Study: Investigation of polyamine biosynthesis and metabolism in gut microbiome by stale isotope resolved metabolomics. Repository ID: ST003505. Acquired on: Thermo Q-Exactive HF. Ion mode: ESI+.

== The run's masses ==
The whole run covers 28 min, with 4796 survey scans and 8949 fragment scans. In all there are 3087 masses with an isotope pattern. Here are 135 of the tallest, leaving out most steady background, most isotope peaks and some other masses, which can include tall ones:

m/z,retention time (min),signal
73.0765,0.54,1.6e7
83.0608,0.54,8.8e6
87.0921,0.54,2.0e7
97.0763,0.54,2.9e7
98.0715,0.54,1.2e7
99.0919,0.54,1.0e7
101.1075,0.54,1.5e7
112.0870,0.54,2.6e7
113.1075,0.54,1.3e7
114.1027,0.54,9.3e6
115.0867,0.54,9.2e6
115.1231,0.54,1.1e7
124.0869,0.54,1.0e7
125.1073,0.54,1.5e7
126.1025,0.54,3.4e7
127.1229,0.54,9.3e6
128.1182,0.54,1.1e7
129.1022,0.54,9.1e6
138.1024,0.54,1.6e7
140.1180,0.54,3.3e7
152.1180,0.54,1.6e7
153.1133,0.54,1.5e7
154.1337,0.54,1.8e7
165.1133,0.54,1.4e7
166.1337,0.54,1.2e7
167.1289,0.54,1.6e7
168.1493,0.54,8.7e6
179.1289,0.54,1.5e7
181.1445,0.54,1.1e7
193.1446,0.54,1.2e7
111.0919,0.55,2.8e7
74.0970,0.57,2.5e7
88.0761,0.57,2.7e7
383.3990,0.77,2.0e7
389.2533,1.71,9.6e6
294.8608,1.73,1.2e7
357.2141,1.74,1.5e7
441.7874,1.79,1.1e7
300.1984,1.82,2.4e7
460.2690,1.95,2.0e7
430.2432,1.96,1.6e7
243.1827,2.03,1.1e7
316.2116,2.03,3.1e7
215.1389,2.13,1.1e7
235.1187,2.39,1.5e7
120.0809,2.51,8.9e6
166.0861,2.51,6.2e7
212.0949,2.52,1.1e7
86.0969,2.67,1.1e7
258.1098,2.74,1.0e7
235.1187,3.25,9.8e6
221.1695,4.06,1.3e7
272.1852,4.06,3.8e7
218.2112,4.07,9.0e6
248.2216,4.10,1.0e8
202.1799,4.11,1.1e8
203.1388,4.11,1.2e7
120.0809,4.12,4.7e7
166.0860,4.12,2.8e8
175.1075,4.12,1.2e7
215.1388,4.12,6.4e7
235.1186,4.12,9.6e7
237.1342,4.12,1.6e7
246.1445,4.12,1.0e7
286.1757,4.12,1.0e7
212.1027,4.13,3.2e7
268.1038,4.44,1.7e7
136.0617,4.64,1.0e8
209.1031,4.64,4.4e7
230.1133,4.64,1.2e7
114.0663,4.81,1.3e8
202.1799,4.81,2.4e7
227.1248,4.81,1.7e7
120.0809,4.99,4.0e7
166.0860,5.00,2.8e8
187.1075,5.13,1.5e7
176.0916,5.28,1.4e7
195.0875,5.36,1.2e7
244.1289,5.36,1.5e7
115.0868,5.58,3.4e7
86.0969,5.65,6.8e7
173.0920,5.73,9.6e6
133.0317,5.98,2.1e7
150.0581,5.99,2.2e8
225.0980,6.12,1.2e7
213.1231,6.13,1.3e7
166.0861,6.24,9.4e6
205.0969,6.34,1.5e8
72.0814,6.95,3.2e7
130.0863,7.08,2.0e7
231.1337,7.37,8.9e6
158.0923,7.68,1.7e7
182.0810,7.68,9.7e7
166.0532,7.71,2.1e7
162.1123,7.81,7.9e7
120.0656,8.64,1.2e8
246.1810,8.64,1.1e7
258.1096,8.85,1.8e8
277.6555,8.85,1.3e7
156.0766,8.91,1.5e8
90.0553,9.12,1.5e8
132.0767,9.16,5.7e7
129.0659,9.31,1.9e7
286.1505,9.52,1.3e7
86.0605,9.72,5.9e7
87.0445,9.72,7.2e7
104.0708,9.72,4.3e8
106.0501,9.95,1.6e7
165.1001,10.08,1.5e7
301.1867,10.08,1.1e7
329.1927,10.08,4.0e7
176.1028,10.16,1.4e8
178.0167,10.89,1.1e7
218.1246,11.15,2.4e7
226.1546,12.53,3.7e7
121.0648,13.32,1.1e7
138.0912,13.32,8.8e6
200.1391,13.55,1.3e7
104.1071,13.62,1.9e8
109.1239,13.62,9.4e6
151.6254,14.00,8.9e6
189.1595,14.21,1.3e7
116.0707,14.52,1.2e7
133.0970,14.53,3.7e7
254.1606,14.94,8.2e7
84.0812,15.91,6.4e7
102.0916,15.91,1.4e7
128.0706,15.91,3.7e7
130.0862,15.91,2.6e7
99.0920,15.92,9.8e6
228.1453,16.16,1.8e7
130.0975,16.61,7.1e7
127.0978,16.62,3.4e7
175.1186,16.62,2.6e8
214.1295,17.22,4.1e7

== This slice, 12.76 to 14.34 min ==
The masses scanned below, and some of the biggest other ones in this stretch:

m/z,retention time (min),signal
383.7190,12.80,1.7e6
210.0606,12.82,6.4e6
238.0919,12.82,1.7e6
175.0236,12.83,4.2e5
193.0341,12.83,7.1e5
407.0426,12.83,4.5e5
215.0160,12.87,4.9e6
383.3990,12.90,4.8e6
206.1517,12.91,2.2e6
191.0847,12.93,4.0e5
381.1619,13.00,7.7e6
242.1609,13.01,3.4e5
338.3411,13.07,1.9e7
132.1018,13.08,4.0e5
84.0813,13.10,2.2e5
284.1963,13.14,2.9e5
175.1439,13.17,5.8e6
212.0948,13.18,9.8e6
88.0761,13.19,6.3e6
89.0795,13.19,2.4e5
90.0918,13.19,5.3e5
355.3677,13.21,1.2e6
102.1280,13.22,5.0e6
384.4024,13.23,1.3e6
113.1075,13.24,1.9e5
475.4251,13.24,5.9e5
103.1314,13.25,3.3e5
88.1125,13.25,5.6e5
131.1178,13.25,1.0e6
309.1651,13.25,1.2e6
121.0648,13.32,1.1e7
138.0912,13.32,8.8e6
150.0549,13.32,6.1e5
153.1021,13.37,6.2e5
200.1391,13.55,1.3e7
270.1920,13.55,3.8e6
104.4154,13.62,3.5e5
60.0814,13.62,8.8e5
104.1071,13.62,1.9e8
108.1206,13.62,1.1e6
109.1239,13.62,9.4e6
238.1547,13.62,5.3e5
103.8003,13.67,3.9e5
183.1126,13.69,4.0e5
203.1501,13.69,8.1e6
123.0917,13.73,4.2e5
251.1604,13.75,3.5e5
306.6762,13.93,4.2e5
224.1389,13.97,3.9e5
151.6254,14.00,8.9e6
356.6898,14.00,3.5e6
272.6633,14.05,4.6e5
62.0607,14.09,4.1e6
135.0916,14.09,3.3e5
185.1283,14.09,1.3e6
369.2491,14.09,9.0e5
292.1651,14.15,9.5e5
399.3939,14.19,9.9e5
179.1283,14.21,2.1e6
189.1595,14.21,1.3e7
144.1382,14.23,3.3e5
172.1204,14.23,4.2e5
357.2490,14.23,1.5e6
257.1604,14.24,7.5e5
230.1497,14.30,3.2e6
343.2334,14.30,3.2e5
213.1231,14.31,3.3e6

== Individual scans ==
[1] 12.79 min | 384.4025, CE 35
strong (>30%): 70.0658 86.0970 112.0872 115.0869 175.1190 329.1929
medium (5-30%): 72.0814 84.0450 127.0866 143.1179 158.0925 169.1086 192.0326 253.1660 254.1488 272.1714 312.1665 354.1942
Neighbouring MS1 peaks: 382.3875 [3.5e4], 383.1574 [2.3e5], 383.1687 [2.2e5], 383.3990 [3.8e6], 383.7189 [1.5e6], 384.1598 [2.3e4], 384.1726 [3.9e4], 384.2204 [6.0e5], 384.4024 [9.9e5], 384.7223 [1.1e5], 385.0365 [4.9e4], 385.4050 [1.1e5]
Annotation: Low-mass fragments fit 169.1086 C7H13N4O+, 158.0925 C6H12N3O2+, 143.1179 C7H15N2O+, 127.0866 C6H11N2O+, 115.0869 C5H11N2O+, 112.0872 C5H10N3+, 86.0970 C5H12N+, 84.0450 C4H6NO+, 72.0814 C4H10N+, 70.0658 C4H8N+. Possible markers: 86.0970 (leucine or isoleucine immonium), 84.0450 (glutamate or glutamine fragment), 70.0658 (proline immonium). The spectrum may be mixed.

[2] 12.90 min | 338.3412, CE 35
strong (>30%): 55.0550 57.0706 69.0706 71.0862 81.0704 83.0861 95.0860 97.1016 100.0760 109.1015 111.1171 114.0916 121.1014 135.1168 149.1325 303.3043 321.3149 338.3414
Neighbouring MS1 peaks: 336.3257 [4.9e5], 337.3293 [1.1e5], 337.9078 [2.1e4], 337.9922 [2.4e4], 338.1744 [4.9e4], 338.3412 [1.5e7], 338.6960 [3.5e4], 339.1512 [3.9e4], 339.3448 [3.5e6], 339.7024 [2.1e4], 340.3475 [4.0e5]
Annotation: The ion is C22H44NO+. Likely class: Fatty Acyls.
Fragment ions:
55.0550 C4H7+
57.0706 C4H9+
69.0706 C5H9+
71.0862 C5H11+
81.0704 C6H9+
83.0861 C6H11+
95.0860 C7H11+
97.1016 C7H13+
100.0760 C5H10NO+
109.1015 C8H13+
111.1171 C8H15+
114.0916 C6H12NO+
121.1014 C9H13+
135.1168 C10H15+
149.1325 C11H17+
303.3043 C22H39+ loss of H2O + NH3
321.3149 C22H41O+ loss of NH3
338.3414 C22H44NO+ precursor

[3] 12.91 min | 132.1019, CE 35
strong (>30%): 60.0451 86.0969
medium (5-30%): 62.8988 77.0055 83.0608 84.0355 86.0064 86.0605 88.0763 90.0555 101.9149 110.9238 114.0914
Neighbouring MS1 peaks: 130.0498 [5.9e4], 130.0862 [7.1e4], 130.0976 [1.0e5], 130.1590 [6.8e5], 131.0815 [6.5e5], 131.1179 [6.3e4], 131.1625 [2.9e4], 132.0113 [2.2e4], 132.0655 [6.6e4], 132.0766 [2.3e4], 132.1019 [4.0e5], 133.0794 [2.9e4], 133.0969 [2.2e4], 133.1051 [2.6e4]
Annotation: C6H14NO2+; most likely C6H13NO2 as [M+H]+. No structure assigned. Likely class: Carboxylic acids and derivatives.
Ranked candidates for C6H13NO2 [M+H]+:
Leucine, CC(C)CC(N)C(=O)O, p=0.22
2-(propylamino)propanoic acid, CCCNC(C)C(=O)O, p=0.04
Isoleucine, CCC(C)C(N)C(=O)O, p=0.04
something else, p=0.70
Fragment ions:
60.0451 C2H6NO+ loss of C4H8O
86.0605 C4H8NO+ loss of C2H6O
86.0969 C5H12N+ loss of CH2O2
88.0763 C4H10NO+ loss of C2H4O
90.0555 C3H8NO2+ loss of C3H6
114.0914 C6H12NO+ loss of H2O

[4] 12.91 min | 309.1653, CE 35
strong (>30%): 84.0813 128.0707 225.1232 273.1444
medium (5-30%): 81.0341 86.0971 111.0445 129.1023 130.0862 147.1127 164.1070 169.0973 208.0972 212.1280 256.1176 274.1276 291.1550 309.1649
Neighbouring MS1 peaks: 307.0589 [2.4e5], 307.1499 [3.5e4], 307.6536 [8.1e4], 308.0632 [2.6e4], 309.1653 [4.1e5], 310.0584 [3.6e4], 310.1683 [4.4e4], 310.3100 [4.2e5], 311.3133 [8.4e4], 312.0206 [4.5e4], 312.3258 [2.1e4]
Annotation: Level 3: C12H24N2O7 | [M+H]+ | fructosyl-lysine or isomer | NC(CCCCNCC(=O)C(O)C(O)C(O)CO)C(=O)O. (Organic acids and derivatives > Carboxylic acids and derivatives).
Fragment ions:
81.0341 C5H5O+
84.0813 C5H10N+
86.0971 C5H12N+
111.0445 C6H7O2+
128.0707 C6H10NO2+ loss of C6H15NO5
130.0862 C6H12NO2+ loss of C6H13NO5
147.1127 C6H15N2O2+ loss of C6H10O5
164.1070 C10H14NO+
212.1280 C11H18NO3+
225.1232 C11H17N2O3+
256.1176 C12H18NO5+ loss of 2 H2O + NH3
273.1444 C12H21N2O5+ loss of 2 H2O
291.1550 C12H23N2O6+ loss of H2O
309.1649 C12H25N2O7+ precursor

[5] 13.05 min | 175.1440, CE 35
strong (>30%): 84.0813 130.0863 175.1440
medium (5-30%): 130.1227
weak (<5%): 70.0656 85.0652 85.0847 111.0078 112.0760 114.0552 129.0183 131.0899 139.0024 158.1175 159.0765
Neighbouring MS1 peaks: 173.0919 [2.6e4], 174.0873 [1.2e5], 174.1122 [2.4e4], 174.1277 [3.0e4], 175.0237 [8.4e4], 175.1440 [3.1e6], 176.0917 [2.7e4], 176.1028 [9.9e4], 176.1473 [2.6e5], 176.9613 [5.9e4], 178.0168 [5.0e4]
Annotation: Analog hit: N-Methyllysine | CNCCCCC(N)C(=O)O | [M+H]+ | delta +14.0157 | +CH2. So [M+H]+ of C8H18N2O2. Probably one more CH2 (methylated form or homolog); the site is not known. Treat the relationship as a lead only.
Fragment ions:
70.0656 C4H8N+ loss of C4H11NO2
84.0813 C5H10N+ loss of C3H9NO2
130.0863 C6H12NO2+ loss of C2H7N
130.1227 C7H16NO+ loss of CH3NO
158.1175 C8H16NO2+ loss of NH3
175.1440 C8H19N2O2+ precursor

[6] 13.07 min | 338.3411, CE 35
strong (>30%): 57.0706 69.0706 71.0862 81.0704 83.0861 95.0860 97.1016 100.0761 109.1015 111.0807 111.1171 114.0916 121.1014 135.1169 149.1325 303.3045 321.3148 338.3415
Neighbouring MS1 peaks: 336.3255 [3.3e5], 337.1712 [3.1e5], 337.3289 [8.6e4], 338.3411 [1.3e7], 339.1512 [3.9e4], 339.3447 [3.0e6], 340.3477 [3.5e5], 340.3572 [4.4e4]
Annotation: The ion is C22H44NO+. Likely class: Fatty Acyls.
Fragment ions:
57.0706 C4H9+
69.0706 C5H9+
71.0862 C5H11+
81.0704 C6H9+
83.0861 C6H11+
95.0860 C7H11+
97.1016 C7H13+
100.0761 C5H10NO+
109.1015 C8H13+
111.0807 C7H11O+
111.1171 C8H15+
114.0916 C6H12NO+
121.1014 C9H13+
135.1169 C10H15+
149.1325 C11H17+
303.3045 C22H39+ loss of H2O + NH3
321.3148 C22H41O+ loss of NH3
338.3415 C22H44NO+ precursor

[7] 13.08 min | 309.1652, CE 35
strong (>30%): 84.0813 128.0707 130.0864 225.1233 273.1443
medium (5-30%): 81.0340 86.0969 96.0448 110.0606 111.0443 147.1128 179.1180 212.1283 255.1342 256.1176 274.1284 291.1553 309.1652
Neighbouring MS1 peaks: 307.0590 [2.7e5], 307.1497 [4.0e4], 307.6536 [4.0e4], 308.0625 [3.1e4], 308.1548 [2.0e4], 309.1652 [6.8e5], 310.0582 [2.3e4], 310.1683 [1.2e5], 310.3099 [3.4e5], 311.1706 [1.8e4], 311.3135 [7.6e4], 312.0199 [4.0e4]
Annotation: Formula C12H24N2O7, ion [M+H]+. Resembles fructosyl-lysine (NC(CCCCNCC(=O)C(O)C(O)C(O)CO)C(=O)O) but not peak for peak; possibly an isomer. (Organic acids and derivatives > Carboxylic acids and derivatives).
Fragment ions:
81.0340 C5H5O+
84.0813 C5H10N+
86.0969 C5H12N+
96.0448 C5H6NO+
110.0606 C6H8NO+
111.0443 C6H7O2+
128.0707 C6H10NO2+ loss of C6H15NO5
130.0864 C6H12NO2+ loss of C6H13NO5
147.1128 C6H15N2O2+ loss of C6H10O5
212.1283 C11H18NO3+
225.1233 C11H17N2O3+
255.1342 C12H19N2O4+ loss of 3 H2O
256.1176 C12H18NO5+ loss of 2 H2O + NH3
273.1443 C12H21N2O5+ loss of 2 H2O
291.1553 C12H23N2O6+ loss of H2O
309.1652 C12H25N2O7+ precursor

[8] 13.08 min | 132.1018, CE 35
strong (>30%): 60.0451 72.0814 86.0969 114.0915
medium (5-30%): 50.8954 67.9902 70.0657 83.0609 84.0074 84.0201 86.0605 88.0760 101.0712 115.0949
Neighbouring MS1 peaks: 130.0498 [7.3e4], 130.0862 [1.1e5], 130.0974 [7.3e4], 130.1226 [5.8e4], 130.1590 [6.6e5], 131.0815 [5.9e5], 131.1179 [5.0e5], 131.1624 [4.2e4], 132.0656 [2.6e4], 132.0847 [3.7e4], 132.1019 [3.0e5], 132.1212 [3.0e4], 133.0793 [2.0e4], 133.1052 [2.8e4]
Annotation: C6H14NO2+; most likely C6H13NO2 as [M+H]+. No structure assigned.
Ranked candidates for C6H13NO2 [M+H]+:
3-(ethylamino)-4-hydroxybutan-2-one, CCNC(CO)C(C)=O, p=0.34
something else, p=0.66
Fragment ions:
60.0451 C2H6NO+ loss of C4H8O
70.0657 C4H8N+ loss of C2H6O2
72.0814 C4H10N+ loss of C2H4O2
86.0605 C4H8NO+ loss of C2H6O
86.0969 C5H12N+ loss of CH2O2
88.0760 C4H10NO+ loss of C2H4O
114.0915 C6H12NO+ loss of H2O

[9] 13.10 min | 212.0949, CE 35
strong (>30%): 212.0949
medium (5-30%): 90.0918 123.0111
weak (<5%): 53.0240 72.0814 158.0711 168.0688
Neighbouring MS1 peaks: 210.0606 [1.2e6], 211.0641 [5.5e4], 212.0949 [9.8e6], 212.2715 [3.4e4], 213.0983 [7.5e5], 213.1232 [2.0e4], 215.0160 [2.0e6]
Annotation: The ion is C7H18NO4S+. Likely class: Organic sulfonic acids and derivatives.
Fragment ions:
72.0814 C4H10N+ loss of C3H8O4S
90.0918 C4H12NO+ loss of C3H6O3S
123.0111 C3H7O3S+ loss of C4H11NO
168.0688 C5H14NO3S+ loss of C2H4O
212.0949 C7H18NO4S+ precursor

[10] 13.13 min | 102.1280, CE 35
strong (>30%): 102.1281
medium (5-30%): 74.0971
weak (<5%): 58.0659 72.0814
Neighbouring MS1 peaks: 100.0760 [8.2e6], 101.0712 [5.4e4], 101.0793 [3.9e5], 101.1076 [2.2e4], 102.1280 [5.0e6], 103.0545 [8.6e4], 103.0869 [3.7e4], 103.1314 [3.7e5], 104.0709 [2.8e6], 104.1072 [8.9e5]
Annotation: [M+H]+ of C6H15N; best candidate, uncertain: Triethylamine, CCN(CC)CC. Likely class: Organonitrogen compounds.
Ranked candidates for C6H15N [M+H]+:
Triethylamine, CCN(CC)CC, p=0.55
something else, p=0.45
Fragment ions:
58.0659 C3H8N+ loss of C3H8
72.0814 C4H10N+ loss of C2H6
74.0971 C4H12N+ loss of C2H4
102.1281 C6H16N+ precursor

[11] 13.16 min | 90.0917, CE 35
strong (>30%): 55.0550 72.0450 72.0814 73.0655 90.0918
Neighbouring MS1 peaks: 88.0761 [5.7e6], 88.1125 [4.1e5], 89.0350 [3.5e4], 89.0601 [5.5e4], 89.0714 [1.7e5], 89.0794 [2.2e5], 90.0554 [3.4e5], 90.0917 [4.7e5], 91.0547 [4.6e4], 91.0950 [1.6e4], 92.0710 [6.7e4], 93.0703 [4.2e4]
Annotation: C4H12NO+; most likely C4H11NO as [M+H]+. No structure assigned.
Ranked candidates for C4H11NO [M+H]+:
4-Amino-1-butanol, NCCCCO, p=0.22
butan-2-yl(oxido)azanium, CCC(C)[NH2+][O-], p=0.06
1-aminobutan-2-ol, CCC(O)CN, p=0.06
Dimethylethanolamine, CN(C)CCO, p=0.04
2-aminobutan-1-ol, CCC(N)CO, p=0.03
something else, p=0.59
Fragment ions:
55.0550 C4H7+ loss of H2O + NH3
72.0814 C4H10N+ loss of H2O
73.0655 C4H9O+ loss of NH3
90.0918 C4H12NO+ precursor

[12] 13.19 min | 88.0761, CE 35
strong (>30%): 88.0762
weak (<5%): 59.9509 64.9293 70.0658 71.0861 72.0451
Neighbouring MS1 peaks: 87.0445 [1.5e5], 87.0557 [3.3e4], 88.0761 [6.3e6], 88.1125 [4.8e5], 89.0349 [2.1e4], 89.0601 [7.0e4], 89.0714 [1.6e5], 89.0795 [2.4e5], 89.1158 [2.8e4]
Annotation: Mass differences fit H2O to 70.0658. Low-mass fragments fit 72.0451 C3H6NO+, 70.0658 C4H8N+. Possible markers: 70.0658 (proline immonium).

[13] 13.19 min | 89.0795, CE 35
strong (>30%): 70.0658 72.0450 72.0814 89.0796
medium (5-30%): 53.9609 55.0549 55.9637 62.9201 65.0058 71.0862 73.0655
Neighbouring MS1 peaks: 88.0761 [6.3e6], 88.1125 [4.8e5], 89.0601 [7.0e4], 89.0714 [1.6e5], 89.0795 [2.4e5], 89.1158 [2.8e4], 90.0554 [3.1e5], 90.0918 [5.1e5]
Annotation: Unknown. The spectrum may be mixed.

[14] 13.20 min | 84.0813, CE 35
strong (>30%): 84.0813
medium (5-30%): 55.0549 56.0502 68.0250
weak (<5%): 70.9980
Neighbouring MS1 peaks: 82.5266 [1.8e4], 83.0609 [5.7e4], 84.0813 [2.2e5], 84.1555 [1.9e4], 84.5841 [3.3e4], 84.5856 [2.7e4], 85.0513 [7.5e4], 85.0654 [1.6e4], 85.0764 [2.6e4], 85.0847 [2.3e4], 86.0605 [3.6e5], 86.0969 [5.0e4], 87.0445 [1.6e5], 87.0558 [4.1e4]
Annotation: The ion is C5H10N+.
Ranked candidates for C5H9N [M+H]+:
Pentanenitrile, CCCCC#N, p=0.13
2-Methylbutyronitrile, CCC(C)C#N, p=0.06
1,2,3,6-Tetrahydropyridine, C1=CCNCC1, p=0.05
2-methyl-1-azabicyclo[1.1.1]pentane, CC1C2CN1C2, p=0.05
something else, p=0.71
Fragment ions:
55.0549 C4H7+ loss of CH3N
56.0502 C3H6N+ loss of C2H4
84.0813 C5H10N+ precursor

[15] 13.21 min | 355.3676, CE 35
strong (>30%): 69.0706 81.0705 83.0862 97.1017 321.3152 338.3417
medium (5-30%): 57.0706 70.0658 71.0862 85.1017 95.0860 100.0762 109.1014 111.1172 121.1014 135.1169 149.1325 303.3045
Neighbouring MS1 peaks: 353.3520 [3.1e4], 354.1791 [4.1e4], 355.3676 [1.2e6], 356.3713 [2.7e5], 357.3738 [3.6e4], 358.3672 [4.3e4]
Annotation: C22H47N2O+; most likely C22H43NO as [M+NH4]+. No structure assigned.
Fragment ions:
57.0706 C4H9+
69.0706 C5H9+
70.0658 C4H8N+
71.0862 C5H11+
81.0705 C6H9+
83.0862 C6H11+
85.1017 C6H13+
95.0860 C7H11+
97.1017 C7H13+
100.0762 C5H10NO+
109.1014 C8H13+
111.1172 C8H15+
121.1014 C9H13+
135.1169 C10H15+
149.1325 C11H17+
338.3417 C22H44NO+ loss of NH3

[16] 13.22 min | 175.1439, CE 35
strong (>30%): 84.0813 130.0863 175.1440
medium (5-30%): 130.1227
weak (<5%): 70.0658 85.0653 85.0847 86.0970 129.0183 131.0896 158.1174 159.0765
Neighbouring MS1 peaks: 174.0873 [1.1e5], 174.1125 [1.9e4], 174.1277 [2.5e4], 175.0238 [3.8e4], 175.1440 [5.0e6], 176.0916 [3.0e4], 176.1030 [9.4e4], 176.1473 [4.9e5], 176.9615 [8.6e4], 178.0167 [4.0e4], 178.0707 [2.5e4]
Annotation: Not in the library, but it fragments like N-Methyllysine (CNCCCCC(N)C(=O)O) offset by +14.0157 = +CH2. Ion C8H19N2O2+, neutral C8H18N2O2. Suggests one more CH2 (methylated form or homolog).
Fragment ions:
70.0658 C4H8N+ loss of C4H11NO2
84.0813 C5H10N+ loss of C3H9NO2
130.0863 C6H12NO2+ loss of C2H7N
130.1227 C7H16NO+ loss of CH3NO
158.1174 C8H16NO2+ loss of NH3
175.1440 C8H19N2O2+ precursor

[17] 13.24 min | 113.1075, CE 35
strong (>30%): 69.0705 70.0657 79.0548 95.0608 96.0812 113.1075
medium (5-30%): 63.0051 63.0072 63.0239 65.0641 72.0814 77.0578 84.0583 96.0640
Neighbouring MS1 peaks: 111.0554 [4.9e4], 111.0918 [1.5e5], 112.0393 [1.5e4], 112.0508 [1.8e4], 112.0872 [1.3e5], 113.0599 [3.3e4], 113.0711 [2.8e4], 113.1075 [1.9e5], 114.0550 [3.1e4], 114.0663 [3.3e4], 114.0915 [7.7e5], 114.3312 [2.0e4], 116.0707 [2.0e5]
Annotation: Tentative composition C6H13N2+. Another ion of the same compound would help confirm this.
Fragment ions:
69.0705 C5H9+ loss of CH4N2
70.0657 C4H8N+ loss of C2H5N
72.0814 C4H10N+ loss of C2H3N
96.0812 C6H10N+ loss of NH3
113.1075 C6H13N2+ precursor

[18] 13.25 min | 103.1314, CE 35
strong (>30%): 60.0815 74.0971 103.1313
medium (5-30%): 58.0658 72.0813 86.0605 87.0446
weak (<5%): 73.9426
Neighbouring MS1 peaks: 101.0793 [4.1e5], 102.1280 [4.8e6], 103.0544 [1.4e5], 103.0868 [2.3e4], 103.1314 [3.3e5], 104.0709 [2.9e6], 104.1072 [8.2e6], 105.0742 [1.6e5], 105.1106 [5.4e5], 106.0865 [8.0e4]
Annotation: Tentative composition C6H16N+. What was isolated is the M+1 isotope of that ion.

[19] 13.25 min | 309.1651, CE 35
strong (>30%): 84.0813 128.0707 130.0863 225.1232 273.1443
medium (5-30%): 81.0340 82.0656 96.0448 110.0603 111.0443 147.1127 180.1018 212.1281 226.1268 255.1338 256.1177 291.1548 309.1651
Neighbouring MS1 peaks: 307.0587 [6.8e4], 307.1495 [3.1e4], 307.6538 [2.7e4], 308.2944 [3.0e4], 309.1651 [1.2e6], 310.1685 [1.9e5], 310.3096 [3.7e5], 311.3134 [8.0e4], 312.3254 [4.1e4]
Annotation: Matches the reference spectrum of fructosyl-lysine. Formula C12H24N2O7, ion [M+H]+, structure O=C(O)C(N)CCCCNCC(=O)C(O)C(O)C(O)CO. Class: Organic acids and derivatives / Carboxylic acids and derivatives.
Fragment ions:
81.0340 C5H5O+
82.0656 C5H8N+
84.0813 C5H10N+
96.0448 C5H6NO+
110.0603 C6H8NO+
111.0443 C6H7O2+
128.0707 C6H10NO2+ loss of C6H15NO5
130.0863 C6H12NO2+ (*CCCCC(N)C(=O)O)
147.1127 C6H15N2O2+ (*NCCCCC(N)C(=O)O)
180.1018 C10H14NO2+
212.1281 C11H18NO3+
225.1232 C11H17N2O3+
255.1338 C12H19N2O4+ loss of 3 H2O
256.1177 C12H18NO5+ loss of 2 H2O + NH3
273.1443 C12H21N2O5+ loss of 2 H2O
291.1548 C12H23N2O6+ loss of H2O
309.1651 C12H25N2O7+ precursor

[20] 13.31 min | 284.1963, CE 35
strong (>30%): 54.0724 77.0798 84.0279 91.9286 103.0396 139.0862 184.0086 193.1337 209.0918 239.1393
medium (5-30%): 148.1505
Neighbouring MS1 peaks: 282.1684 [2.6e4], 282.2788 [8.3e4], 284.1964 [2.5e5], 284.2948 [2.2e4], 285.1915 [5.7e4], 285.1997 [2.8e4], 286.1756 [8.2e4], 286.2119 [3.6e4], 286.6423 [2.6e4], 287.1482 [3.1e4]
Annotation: Tentative composition C14H26N3O3+. This scan alone may not settle the call.

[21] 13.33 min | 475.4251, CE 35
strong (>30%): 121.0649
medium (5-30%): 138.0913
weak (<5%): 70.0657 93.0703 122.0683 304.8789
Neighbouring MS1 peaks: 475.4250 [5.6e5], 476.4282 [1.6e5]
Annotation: C30H55N2O2+; most likely C30H51NO2 as [M+NH4]+. No structure assigned.
Fragment ions:
121.0649 C8H9O+
138.0913 C8H12NO+

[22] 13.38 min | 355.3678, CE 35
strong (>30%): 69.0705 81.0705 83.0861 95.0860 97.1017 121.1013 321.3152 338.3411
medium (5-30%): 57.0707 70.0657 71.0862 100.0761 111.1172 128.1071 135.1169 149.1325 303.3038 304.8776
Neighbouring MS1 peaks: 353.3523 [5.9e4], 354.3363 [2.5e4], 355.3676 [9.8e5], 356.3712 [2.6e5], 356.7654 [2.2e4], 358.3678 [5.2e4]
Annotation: The ion is C22H47N2O+.
Fragment ions:
57.0707 C4H9+
69.0705 C5H9+
70.0657 C4H8N+
71.0862 C5H11+
81.0705 C6H9+
83.0861 C6H11+
95.0860 C7H11+
97.1017 C7H13+
100.0761 C5H10NO+
111.1172 C8H15+
121.1013 C9H13+
128.1071 C7H14NO+
135.1169 C10H15+
149.1325 C11H17+

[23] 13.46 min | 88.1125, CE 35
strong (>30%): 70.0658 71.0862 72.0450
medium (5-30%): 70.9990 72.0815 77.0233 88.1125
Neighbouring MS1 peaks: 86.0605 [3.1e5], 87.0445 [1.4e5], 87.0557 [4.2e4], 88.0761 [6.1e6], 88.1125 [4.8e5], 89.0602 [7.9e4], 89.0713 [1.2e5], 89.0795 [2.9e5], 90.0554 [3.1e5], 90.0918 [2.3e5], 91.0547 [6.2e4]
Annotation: Tentative composition C5H14N+. The spectrum may be mixed.

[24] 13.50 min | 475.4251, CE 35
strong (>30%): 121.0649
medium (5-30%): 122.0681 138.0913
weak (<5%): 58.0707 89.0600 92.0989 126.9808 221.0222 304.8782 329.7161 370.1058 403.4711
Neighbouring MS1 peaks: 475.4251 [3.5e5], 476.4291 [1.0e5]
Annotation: C30H55N2O2+; most likely C30H51NO2 as [M+NH4]+. No structure assigned.
Fragment ions:
121.0649 C8H9O+
138.0913 C8H12NO+

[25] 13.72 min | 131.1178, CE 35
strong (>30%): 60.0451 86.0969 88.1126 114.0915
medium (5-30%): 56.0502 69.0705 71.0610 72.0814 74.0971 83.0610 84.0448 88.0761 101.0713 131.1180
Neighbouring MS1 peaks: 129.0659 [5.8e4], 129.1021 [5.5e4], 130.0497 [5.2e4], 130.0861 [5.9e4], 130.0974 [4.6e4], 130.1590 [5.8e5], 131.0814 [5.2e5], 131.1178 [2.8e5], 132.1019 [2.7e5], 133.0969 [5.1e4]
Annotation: C6H15N2O+; most likely C6H14N2O as [M+H]+. No structure assigned.
Ranked candidates for C6H14N2O [M+H]+:
N-acetylputrescine, CC(=O)NCCCCN, p=0.27
something else, p=0.73
Fragment ions:
56.0502 C3H6N+ loss of C3H9NO
60.0451 C2H6NO+ loss of C4H9N
69.0705 C5H9+ loss of CH6N2O
71.0610 C3H7N2+ loss of C3H8O
72.0814 C4H10N+ loss of C2H5NO
74.0971 C4H12N+ loss of C2H3NO
83.0610 C4H7N2+
86.0969 C5H12N+ loss of CH3NO
88.0761 C4H10NO+ loss of C2H5N
88.1126 C5H14N+ loss of HNCO
101.0713 C4H9N2O+ loss of C2H6
114.0915 C6H12NO+ loss of NH3
131.1180 C6H15N2O+ precursor

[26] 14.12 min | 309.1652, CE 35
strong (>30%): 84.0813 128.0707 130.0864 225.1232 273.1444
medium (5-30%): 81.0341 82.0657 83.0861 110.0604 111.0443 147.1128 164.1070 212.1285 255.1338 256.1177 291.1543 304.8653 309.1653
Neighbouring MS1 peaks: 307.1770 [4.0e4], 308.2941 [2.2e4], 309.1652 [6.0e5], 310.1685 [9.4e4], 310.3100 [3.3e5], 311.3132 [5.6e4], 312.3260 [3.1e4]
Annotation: [M+H]+ of C12H24N2O7. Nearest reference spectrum fructosyl-lysine, NC(CCCCNCC(=O)C(O)C(O)C(O)CO)C(=O)O; the fit is partial, so an isomer is as likely. Belongs to Organic acids and derivatives / Carboxylic acids and derivatives.
Fragment ions:
81.0341 C5H5O+
82.0657 C5H8N+
84.0813 C5H10N+
110.0604 C6H8NO+
111.0443 C6H7O2+
128.0707 C6H10NO2+ loss of C6H15NO5
130.0864 C6H12NO2+ loss of C6H13NO5
147.1128 C6H15N2O2+ loss of C6H10O5
164.1070 C10H14NO+
212.1285 C11H18NO3+
225.1232 C11H17N2O3+
255.1338 C12H19N2O4+ loss of 3 H2O
256.1177 C12H18NO5+ loss of 2 H2O + NH3
273.1444 C12H21N2O5+ loss of 2 H2O
309.1653 C12H25N2O7+ precursor

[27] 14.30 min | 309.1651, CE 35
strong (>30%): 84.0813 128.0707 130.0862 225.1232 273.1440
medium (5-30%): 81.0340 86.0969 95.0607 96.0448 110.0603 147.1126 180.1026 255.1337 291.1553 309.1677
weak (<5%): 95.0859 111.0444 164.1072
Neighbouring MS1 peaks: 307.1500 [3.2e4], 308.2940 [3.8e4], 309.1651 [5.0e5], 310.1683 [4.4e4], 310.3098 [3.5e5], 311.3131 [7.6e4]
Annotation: Level 3: C12H24N2O7 | [M+H]+ | fructosyl-lysine or isomer | O=C(CNCCCCC(N)C(=O)O)C(O)C(O)C(O)CO. Class: Organic acids and derivatives > Carboxylic acids and derivatives.
Fragment ions:
81.0340 C5H5O+
84.0813 C5H10N+
86.0969 C5H12N+
96.0448 C5H6NO+
110.0603 C6H8NO+
111.0444 C6H7O2+
128.0707 C6H10NO2+ loss of C6H15NO5
130.0862 C6H12NO2+ loss of C6H13NO5
147.1126 C6H15N2O2+ loss of C6H10O5
164.1072 C10H14NO+
180.1026 C10H14NO2+
225.1232 C11H17N2O3+
255.1337 C12H19N2O4+ loss of 3 H2O
291.1553 C12H23N2O6+ loss of H2O
309.1677 C12H25N2O7+ precursor

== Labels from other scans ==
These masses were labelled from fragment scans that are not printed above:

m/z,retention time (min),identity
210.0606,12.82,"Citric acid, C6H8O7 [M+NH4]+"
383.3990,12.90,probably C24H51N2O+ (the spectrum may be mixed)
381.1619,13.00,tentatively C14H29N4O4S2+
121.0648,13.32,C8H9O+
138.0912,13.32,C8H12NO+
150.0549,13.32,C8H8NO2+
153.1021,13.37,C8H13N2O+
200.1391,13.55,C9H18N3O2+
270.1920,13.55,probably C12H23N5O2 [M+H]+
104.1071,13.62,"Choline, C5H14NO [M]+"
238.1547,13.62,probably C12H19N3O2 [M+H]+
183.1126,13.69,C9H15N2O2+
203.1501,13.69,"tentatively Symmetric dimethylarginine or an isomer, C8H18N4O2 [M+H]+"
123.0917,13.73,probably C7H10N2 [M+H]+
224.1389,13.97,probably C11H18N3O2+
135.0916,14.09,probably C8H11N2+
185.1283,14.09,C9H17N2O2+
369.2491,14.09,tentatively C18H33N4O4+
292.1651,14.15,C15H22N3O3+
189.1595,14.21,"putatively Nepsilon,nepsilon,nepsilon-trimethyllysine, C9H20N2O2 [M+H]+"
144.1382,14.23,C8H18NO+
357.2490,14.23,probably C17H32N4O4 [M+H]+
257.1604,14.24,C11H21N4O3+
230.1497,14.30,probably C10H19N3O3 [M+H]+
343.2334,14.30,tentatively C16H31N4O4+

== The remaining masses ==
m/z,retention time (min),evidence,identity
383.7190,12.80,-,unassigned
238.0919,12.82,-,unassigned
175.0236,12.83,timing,probably [M+H-H2O]+ of the molecule that gives 210.0606 (Citric acid)
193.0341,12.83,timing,probably [M+H]+ of the molecule that gives 210.0606 (Citric acid)
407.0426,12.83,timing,probably [2M+Na]+ of the molecule that gives 210.0606 (Citric acid)
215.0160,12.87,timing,probably [M+Na]+ of the molecule that gives 210.0606 (Citric acid)
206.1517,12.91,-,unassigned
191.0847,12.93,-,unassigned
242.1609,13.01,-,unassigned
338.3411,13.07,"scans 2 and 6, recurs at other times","C22H44NO+ (perhaps background, or a peak's tail)"
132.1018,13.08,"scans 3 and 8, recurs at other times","probably C6H13NO2 [M+H]+ (perhaps background, or a peak's tail)"
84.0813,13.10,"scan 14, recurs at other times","C5H10N+ (perhaps background, or a peak's tail)"
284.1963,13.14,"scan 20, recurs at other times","tentatively C14H26N3O3+ (perhaps background, or a peak's tail)"
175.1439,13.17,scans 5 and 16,probably C8H18N2O2 [M+H]+
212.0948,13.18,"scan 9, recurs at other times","C7H18NO4S+ (perhaps background, or a peak's tail)"
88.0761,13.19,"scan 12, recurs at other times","unassigned (perhaps background, or a peak's tail)"
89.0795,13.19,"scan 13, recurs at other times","unassigned (perhaps background, or a peak's tail)"
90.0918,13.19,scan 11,probably C4H11NO [M+H]+
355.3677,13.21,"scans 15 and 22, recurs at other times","probably C22H43NO [M+NH4]+ (perhaps background, or a peak's tail)"
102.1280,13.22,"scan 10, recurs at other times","tentatively Triethylamine, C6H15N [M+H]+, usually a lab contaminant (perhaps background, or a peak's tail)"
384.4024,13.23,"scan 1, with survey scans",probably an isotope peak of 383.3990
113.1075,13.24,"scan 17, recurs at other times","tentatively C6H13N2+ (perhaps background, or a peak's tail)"
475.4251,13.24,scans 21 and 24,probably C30H51NO2 [M+NH4]+
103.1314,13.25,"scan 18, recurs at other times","perhaps an isotope peak of C6H16N+ (perhaps background, or a peak's tail)"
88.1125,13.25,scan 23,tentatively C5H14N+ (the spectrum may be mixed)
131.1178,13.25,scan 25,probably C6H14N2O [M+H]+
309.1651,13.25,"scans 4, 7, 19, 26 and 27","putatively fructosyl-lysine, C12H24N2O7 [M+H]+"
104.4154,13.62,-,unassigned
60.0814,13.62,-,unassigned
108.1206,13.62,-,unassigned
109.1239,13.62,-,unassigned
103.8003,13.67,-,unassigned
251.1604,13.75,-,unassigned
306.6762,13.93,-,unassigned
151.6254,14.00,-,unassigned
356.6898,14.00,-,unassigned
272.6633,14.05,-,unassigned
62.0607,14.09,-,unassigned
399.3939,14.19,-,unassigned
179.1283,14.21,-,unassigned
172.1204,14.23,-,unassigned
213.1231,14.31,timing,probably [M+H-NH3]+ of the molecule that gives 230.1497 (C10H19N3O3)

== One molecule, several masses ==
- At 12.82 min, 5 masses probably come from one molecule, Citric acid (C6H8O7): 210.0606 [M+NH4]+, 193.0341 [M+H]+, 215.0160 [M+Na]+, 175.0236 [M+H-H2O]+ and 407.0426 [2M+Na]+.
- At 14.30 min, 2 masses probably come from one molecule, C10H19N3O3: 230.1497 [M+H]+ and 213.1231 [M+H-NH3]+.